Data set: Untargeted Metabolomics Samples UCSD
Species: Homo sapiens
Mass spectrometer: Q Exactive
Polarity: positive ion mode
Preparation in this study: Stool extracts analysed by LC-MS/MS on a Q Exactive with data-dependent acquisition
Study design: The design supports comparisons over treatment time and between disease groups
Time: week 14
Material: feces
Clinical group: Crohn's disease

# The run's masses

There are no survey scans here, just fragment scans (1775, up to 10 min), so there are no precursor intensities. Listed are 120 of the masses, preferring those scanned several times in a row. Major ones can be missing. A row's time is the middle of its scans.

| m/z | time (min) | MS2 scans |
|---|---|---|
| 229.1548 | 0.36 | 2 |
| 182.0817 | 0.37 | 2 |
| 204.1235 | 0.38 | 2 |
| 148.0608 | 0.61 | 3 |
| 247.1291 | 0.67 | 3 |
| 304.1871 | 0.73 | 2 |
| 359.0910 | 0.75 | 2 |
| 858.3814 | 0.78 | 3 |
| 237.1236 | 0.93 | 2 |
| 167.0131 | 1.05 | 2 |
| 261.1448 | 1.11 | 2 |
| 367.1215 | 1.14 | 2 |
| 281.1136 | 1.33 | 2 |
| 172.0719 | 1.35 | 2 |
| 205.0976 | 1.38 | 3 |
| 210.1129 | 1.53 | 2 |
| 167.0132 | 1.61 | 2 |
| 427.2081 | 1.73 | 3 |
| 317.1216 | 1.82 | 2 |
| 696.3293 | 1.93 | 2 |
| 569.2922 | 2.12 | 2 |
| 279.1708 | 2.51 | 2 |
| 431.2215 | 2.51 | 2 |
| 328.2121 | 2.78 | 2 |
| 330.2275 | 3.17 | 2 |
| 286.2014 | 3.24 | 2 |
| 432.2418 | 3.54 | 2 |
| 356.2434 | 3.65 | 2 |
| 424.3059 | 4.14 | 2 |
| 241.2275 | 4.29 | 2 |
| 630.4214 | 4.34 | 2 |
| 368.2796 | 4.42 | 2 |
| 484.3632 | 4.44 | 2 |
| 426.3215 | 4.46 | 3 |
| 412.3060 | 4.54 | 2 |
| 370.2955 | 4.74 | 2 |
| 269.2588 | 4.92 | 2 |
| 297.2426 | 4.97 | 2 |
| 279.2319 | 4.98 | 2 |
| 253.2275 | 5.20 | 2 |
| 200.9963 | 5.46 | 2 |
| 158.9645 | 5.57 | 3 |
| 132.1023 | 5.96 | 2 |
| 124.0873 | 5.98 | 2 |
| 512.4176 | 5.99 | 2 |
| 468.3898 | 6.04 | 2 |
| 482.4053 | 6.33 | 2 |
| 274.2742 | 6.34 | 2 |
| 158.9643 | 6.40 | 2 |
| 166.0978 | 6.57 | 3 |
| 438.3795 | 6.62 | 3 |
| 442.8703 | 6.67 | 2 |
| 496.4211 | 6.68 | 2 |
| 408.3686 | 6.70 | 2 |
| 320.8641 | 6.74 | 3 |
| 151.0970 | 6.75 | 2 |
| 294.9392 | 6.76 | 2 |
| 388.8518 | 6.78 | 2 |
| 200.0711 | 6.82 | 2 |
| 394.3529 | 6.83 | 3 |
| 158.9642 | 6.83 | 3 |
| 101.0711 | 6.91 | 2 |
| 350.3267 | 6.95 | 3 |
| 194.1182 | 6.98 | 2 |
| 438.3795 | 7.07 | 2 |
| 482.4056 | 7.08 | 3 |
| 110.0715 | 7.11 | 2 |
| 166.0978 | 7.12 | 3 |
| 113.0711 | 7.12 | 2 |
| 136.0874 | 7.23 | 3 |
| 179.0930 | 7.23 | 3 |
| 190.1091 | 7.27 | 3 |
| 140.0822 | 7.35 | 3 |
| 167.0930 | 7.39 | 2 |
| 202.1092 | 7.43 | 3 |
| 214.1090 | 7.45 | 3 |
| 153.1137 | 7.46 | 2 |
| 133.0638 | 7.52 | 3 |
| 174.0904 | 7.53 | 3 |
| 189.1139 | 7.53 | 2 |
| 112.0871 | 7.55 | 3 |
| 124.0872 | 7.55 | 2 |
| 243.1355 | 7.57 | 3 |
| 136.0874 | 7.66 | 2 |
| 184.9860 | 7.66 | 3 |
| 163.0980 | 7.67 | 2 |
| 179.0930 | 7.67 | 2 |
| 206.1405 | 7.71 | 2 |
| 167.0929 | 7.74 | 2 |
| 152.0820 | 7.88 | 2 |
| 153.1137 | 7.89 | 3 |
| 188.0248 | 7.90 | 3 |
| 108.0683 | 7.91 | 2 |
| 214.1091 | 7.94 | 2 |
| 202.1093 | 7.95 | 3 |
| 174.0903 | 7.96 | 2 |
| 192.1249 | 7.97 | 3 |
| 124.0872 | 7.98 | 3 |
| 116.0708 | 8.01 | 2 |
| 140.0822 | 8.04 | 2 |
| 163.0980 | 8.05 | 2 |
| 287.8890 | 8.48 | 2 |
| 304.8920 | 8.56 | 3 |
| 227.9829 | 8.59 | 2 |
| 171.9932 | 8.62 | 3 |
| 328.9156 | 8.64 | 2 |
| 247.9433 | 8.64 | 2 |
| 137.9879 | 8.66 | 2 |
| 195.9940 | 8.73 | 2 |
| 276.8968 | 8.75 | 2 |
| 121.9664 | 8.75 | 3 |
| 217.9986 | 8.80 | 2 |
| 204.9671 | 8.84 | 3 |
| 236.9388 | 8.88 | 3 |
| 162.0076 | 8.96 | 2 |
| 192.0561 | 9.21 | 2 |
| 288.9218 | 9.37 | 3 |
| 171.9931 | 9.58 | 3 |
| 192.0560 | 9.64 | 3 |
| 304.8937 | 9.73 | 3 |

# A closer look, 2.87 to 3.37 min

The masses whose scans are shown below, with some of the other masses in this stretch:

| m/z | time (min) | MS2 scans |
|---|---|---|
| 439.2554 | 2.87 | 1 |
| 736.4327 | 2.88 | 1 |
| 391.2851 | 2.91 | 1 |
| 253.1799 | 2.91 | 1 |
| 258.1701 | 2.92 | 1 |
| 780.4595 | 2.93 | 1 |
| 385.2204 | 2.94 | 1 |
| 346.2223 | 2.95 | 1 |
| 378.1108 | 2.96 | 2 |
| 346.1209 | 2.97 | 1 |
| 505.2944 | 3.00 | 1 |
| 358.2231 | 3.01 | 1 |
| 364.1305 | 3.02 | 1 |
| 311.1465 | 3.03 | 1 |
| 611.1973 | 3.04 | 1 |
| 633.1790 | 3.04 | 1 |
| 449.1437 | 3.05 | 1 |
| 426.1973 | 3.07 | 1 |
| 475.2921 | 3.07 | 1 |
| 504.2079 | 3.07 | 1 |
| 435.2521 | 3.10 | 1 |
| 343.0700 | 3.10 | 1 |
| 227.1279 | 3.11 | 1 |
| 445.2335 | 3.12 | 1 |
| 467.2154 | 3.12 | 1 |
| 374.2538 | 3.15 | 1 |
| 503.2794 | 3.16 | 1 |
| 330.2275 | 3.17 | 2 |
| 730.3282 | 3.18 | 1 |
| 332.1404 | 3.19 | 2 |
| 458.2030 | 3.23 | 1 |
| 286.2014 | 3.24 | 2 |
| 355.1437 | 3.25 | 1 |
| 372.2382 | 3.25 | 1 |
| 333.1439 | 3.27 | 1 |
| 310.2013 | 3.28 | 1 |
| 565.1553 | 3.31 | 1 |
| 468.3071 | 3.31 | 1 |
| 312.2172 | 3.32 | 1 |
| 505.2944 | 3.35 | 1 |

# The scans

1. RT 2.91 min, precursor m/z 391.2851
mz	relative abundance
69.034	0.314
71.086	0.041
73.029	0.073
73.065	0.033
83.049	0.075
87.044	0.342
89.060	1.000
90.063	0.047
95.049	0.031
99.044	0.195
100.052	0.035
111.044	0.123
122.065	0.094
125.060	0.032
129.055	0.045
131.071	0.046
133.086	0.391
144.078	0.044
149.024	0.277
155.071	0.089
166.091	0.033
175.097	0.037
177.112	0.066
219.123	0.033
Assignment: Best ion formula, uncertain: C24H39O4+.

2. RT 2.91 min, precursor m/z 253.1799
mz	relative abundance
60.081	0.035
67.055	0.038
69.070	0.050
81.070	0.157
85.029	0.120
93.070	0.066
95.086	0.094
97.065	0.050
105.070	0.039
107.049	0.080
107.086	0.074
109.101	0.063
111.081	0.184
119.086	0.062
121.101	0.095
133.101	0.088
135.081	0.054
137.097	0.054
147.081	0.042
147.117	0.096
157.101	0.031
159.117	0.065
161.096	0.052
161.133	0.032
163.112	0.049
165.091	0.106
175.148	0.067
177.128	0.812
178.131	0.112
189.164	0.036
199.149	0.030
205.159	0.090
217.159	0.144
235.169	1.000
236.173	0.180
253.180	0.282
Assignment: Ion formula C15H25O3+; adduct and structure open.

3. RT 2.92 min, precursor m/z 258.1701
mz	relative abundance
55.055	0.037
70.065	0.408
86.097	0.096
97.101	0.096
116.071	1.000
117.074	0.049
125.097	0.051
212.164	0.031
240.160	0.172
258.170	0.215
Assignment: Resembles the [M+H]+ spectrum of 3-hydroxylauroyl proline (CCCCCCCCCC(O)CC(=O)N1CCCC1C(=O)O, m/z 314.2326); the precursor differs by -C4H8. So [M+H]+ of C13H23NO4. Likely change: C4H8 fewer (shorter chain). The scaffold is a hypothesis.

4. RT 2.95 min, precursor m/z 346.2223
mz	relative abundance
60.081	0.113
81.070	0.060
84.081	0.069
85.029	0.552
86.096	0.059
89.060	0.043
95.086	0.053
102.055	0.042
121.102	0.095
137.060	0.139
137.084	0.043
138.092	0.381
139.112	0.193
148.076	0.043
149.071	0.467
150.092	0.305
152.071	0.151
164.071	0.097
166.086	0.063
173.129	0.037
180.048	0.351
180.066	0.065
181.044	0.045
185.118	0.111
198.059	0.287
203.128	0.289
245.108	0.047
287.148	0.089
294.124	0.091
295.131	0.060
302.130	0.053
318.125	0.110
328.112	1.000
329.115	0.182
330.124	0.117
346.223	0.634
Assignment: acylcarnitine; CAR 10:1;O2; C17H31NO6; [M+H]+.

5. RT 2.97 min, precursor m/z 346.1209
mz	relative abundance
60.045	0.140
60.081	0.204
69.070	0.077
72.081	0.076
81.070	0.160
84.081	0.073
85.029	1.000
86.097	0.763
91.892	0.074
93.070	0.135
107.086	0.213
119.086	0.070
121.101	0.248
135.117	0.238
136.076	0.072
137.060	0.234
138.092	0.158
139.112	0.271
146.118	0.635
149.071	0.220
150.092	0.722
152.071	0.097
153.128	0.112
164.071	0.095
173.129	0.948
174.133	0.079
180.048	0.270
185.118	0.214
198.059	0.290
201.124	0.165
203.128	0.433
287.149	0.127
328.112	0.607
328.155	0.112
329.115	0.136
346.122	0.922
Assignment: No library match. Ranked ion formulas (unconfirmed): C17H17FN3O4+ 0.38. Losses from the precursor: H2O to 328.112. Small ions: 150.092 C9H12NO+, 146.118 C7H16NO2+, 139.112 C9H15O+, 86.097 C5H12N+, 85.029 C4H5O2+.

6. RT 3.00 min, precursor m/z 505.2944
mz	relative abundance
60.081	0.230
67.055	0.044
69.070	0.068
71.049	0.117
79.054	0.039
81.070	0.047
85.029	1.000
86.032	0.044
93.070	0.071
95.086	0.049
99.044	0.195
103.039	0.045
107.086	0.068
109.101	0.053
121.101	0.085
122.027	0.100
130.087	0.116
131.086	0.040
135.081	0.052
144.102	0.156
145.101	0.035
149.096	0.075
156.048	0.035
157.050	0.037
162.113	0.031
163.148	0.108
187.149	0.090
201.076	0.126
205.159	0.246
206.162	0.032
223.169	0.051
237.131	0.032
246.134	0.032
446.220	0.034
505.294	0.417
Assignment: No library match. Ranked ion formulas (unconfirmed): C24H45N2O7S+ 0.32. Small ions: 144.102 C7H14NO2+, 99.044 C5H7O2+, 85.029 C4H5O2+, 71.049 C4H7O+, 60.081 C3H10N+.

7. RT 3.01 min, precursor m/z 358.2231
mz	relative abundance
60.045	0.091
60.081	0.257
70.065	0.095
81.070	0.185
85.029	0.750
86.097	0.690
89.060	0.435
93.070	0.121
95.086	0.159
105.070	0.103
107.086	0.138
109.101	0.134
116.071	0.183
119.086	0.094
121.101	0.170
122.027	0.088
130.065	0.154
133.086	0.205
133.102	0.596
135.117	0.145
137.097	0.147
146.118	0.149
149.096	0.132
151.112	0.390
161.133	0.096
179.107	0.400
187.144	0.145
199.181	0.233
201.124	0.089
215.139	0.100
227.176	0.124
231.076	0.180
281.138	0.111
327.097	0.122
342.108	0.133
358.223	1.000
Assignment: acylcarnitine; CAR 11:2;O2; C18H31NO6; [M+H]+.

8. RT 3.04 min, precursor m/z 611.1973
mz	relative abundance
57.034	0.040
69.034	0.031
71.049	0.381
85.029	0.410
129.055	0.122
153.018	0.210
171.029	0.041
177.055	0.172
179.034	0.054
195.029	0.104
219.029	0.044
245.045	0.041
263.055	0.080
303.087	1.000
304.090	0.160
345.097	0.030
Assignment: [M+H]+ of Hesperidin (C28H34O15); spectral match. COc1ccc(C2CC(=O)c3c(O)cc(OC4OC(COC5OC(C)C(O)C(O)C5O)C(O)C(O)C4O)cc3O2)cc1O Alternative with the same formula: Neohesperidin (COc1ccc(C2CC(=O)c3c(O)cc(OC4OC(CO)C(O)C(O)C4OC4OC(C)C(O)C(O)C4O)cc3O2)cc1O). Belongs to Phenylpropanoids and polyketides / Flavonoids.

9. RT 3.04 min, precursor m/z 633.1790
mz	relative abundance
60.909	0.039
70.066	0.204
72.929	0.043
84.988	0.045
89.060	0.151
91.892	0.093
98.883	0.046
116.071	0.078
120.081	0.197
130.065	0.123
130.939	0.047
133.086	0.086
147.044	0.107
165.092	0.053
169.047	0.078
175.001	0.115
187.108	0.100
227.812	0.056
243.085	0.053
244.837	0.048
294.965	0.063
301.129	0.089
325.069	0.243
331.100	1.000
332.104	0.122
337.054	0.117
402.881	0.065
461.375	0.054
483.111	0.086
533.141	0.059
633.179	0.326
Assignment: Elutes with scan 8, and together they fit one molecule, C28H34O15, as [M+H]+ there and [M+Na]+ here. Without that clue: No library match. No formula scored well. Small ions: 133.086 C6H13O3+, 130.065 C9H8N+, 120.081 C8H10N+, 89.060 C4H9O2+, 70.066 C4H8N+.

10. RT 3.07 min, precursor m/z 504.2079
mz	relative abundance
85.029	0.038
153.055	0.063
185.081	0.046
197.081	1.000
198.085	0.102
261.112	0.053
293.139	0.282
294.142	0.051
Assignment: C22H34NO12+; most likely C22H30O12 as [M+NH4]+. No structure assigned.

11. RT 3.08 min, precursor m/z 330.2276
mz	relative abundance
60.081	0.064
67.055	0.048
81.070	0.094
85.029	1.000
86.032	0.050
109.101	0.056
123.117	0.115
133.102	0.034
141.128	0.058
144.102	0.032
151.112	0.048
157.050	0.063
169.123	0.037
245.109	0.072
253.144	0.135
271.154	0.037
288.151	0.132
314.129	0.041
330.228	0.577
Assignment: acylcarnitine; CAR 10:1;O; C17H31NO5; [M+H]+. The places of the oxygens and of any double bond are not determined.

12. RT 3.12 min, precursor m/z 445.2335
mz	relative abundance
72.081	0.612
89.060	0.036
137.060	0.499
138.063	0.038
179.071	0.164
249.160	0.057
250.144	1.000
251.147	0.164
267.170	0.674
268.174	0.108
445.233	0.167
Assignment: Tentatively JBIR-94, COc1cc(CCC(=O)NCCCCNC(=O)CCc2ccc(O)c(OC)c2)ccc1O (C24H32N2O6, [M+H]+). Class: Phenols.
Ranked candidates for C24H32N2O6 [M+H]+: JBIR-94, COc1cc(CCC(=O)NCCCCNC(=O)CCc2ccc(O)c(OC)c2)ccc1O: 0.70; other: 0.30

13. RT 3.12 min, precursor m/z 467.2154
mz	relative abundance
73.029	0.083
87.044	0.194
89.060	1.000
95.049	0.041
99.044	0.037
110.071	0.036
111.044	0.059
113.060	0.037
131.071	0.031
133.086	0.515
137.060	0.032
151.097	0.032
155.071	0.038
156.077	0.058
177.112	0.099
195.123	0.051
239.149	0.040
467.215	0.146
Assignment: Appears at about the same time as scan 12, and together they fit one molecule, C24H32N2O6, as [M+H]+ there and [M+Na]+ here. Tentatively JBIR-94, COc1cc(CCC(=O)NCCCCNC(=O)CCc2ccc(O)c(OC)c2)ccc1O (C24H32N2O6, [M+Na]+). Class: Phenols. This ion alone may not settle the call.

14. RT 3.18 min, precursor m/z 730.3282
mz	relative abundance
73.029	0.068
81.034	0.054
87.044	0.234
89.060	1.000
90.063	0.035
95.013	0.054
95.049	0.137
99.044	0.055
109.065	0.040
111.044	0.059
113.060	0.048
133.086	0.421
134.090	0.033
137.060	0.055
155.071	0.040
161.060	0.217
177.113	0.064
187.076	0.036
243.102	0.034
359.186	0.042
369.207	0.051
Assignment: Best ion formula, uncertain: C34H52NO16+.

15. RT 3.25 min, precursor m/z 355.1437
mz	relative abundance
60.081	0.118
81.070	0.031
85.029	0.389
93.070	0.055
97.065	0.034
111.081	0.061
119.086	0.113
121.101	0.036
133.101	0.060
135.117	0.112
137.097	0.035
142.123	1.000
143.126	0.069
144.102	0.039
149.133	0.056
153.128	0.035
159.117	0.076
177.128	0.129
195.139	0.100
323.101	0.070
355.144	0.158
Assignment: C15H23N4O4S+; most likely C15H22N4O4S as [M+H]+. No structure assigned.
Ranked candidates for C15H22N4O4S [M+H]+: CCCNC(=O)C(C)(C)COc1cccc2c1C(N)=NS(=O)(=O)N2: 0.39; other: 0.61

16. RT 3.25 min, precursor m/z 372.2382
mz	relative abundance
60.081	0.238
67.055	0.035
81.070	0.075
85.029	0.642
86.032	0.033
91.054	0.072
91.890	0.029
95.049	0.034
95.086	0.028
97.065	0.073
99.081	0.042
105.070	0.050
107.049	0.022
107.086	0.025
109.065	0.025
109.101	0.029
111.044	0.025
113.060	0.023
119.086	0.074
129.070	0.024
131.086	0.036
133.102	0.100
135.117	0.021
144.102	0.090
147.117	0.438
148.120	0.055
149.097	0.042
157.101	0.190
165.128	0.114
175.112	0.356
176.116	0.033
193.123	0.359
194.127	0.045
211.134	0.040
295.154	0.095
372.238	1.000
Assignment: Lipid: CAR 12:2;O2 (C19H33NO6, [M+H]+).

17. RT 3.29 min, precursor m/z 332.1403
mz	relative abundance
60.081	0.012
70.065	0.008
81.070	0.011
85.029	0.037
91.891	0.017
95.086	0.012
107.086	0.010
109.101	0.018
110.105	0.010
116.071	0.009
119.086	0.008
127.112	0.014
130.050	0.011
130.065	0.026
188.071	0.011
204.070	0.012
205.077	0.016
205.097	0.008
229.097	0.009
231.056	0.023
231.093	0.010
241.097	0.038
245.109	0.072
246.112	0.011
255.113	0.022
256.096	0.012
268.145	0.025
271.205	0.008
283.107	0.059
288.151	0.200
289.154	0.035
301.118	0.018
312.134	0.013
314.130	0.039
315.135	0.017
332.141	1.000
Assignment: C17H19FN3O3+; most likely C17H18FN3O3 as [M+H]+. No structure assigned. Class: Quinolines and derivatives.

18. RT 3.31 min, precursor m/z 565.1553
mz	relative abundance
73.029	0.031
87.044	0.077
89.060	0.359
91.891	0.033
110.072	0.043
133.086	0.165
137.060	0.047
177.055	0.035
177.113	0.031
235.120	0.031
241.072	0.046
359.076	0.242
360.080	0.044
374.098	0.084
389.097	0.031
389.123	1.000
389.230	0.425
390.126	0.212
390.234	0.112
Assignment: C26H29O14+; most likely C26H28O14 as [M+H]+. No structure assigned. Class: Flavonoids.

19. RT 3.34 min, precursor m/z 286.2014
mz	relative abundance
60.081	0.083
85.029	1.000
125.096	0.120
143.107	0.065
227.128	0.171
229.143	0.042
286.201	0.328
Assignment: Ion formula C15H28NO4+; adduct and structure open. Class: Fatty Acyls.

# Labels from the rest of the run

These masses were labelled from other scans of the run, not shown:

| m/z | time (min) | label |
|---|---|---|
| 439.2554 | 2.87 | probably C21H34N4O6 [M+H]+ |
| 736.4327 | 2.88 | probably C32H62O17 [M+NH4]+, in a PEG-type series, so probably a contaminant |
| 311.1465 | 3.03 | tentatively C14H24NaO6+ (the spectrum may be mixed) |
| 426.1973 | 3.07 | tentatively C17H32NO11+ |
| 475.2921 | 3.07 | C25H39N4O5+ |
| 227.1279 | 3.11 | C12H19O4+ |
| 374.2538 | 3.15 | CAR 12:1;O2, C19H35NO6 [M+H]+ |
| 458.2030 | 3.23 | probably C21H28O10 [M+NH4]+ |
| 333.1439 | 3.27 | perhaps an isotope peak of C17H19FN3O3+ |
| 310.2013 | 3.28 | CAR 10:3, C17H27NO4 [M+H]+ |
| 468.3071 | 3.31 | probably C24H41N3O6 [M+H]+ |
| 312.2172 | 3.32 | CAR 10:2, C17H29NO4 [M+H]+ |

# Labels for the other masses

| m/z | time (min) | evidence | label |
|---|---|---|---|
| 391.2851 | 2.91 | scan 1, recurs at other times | tentatively C24H39O4+ (perhaps background, or a peak's tail) |
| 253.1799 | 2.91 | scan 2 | C15H25O3+ |
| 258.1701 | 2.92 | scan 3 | probably C13H23NO4 [M+H]+ |
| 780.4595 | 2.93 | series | probably a PEG-type polymer or detergent, one of a series 44.026 Da apart in neutral mass |
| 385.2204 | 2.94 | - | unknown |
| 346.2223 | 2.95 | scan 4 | CAR 10:1;O2, C17H31NO6 [M+H]+ |
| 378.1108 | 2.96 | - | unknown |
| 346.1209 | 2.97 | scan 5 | unknown |
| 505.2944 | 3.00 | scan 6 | unknown |
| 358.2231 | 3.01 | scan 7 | CAR 11:2;O2, C18H31NO6 [M+H]+ |
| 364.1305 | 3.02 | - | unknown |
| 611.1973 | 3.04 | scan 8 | putatively Hesperidin or an isomer, C28H34O15 [M+H]+ |
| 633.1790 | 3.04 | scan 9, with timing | probably [M+Na]+ of the molecule that gives 611.1973 (putatively Hesperidin or an isomer) |
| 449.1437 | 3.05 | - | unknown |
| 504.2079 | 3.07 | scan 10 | probably C22H30O12 [M+NH4]+ |
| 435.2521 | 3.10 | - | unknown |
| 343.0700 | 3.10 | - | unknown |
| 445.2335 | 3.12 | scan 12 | tentatively JBIR-94, C24H32N2O6 [M+H]+ |
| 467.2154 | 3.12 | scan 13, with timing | probably [M+Na]+ of the molecule that gives 445.2335 (tentatively JBIR-94) |
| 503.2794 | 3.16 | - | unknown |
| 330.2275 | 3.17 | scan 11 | CAR 10:1;O, C17H31NO5 [M+H]+ |
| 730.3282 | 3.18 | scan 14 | tentatively C34H52NO16+ |
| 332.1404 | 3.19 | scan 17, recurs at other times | probably C17H18FN3O3 [M+H]+ (perhaps background, or a peak's tail) |
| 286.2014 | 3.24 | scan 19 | C15H28NO4+ |
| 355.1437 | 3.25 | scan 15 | probably C15H22N4O4S [M+H]+ |
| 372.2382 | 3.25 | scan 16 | CAR 12:2;O2, C19H33NO6 [M+H]+ |
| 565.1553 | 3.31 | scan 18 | probably C26H28O14 [M+H]+ |
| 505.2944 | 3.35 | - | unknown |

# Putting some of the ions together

- At 3.04 min, 2 masses probably come from one molecule, putatively Hesperidin or an isomer (C28H34O15): 611.1973 [M+H]+ and 633.1790 [M+Na]+.
- At 3.12 min, 2 masses probably come from one molecule, tentatively JBIR-94 (C24H32N2O6): 445.2335 [M+H]+ and 467.2154 [M+Na]+.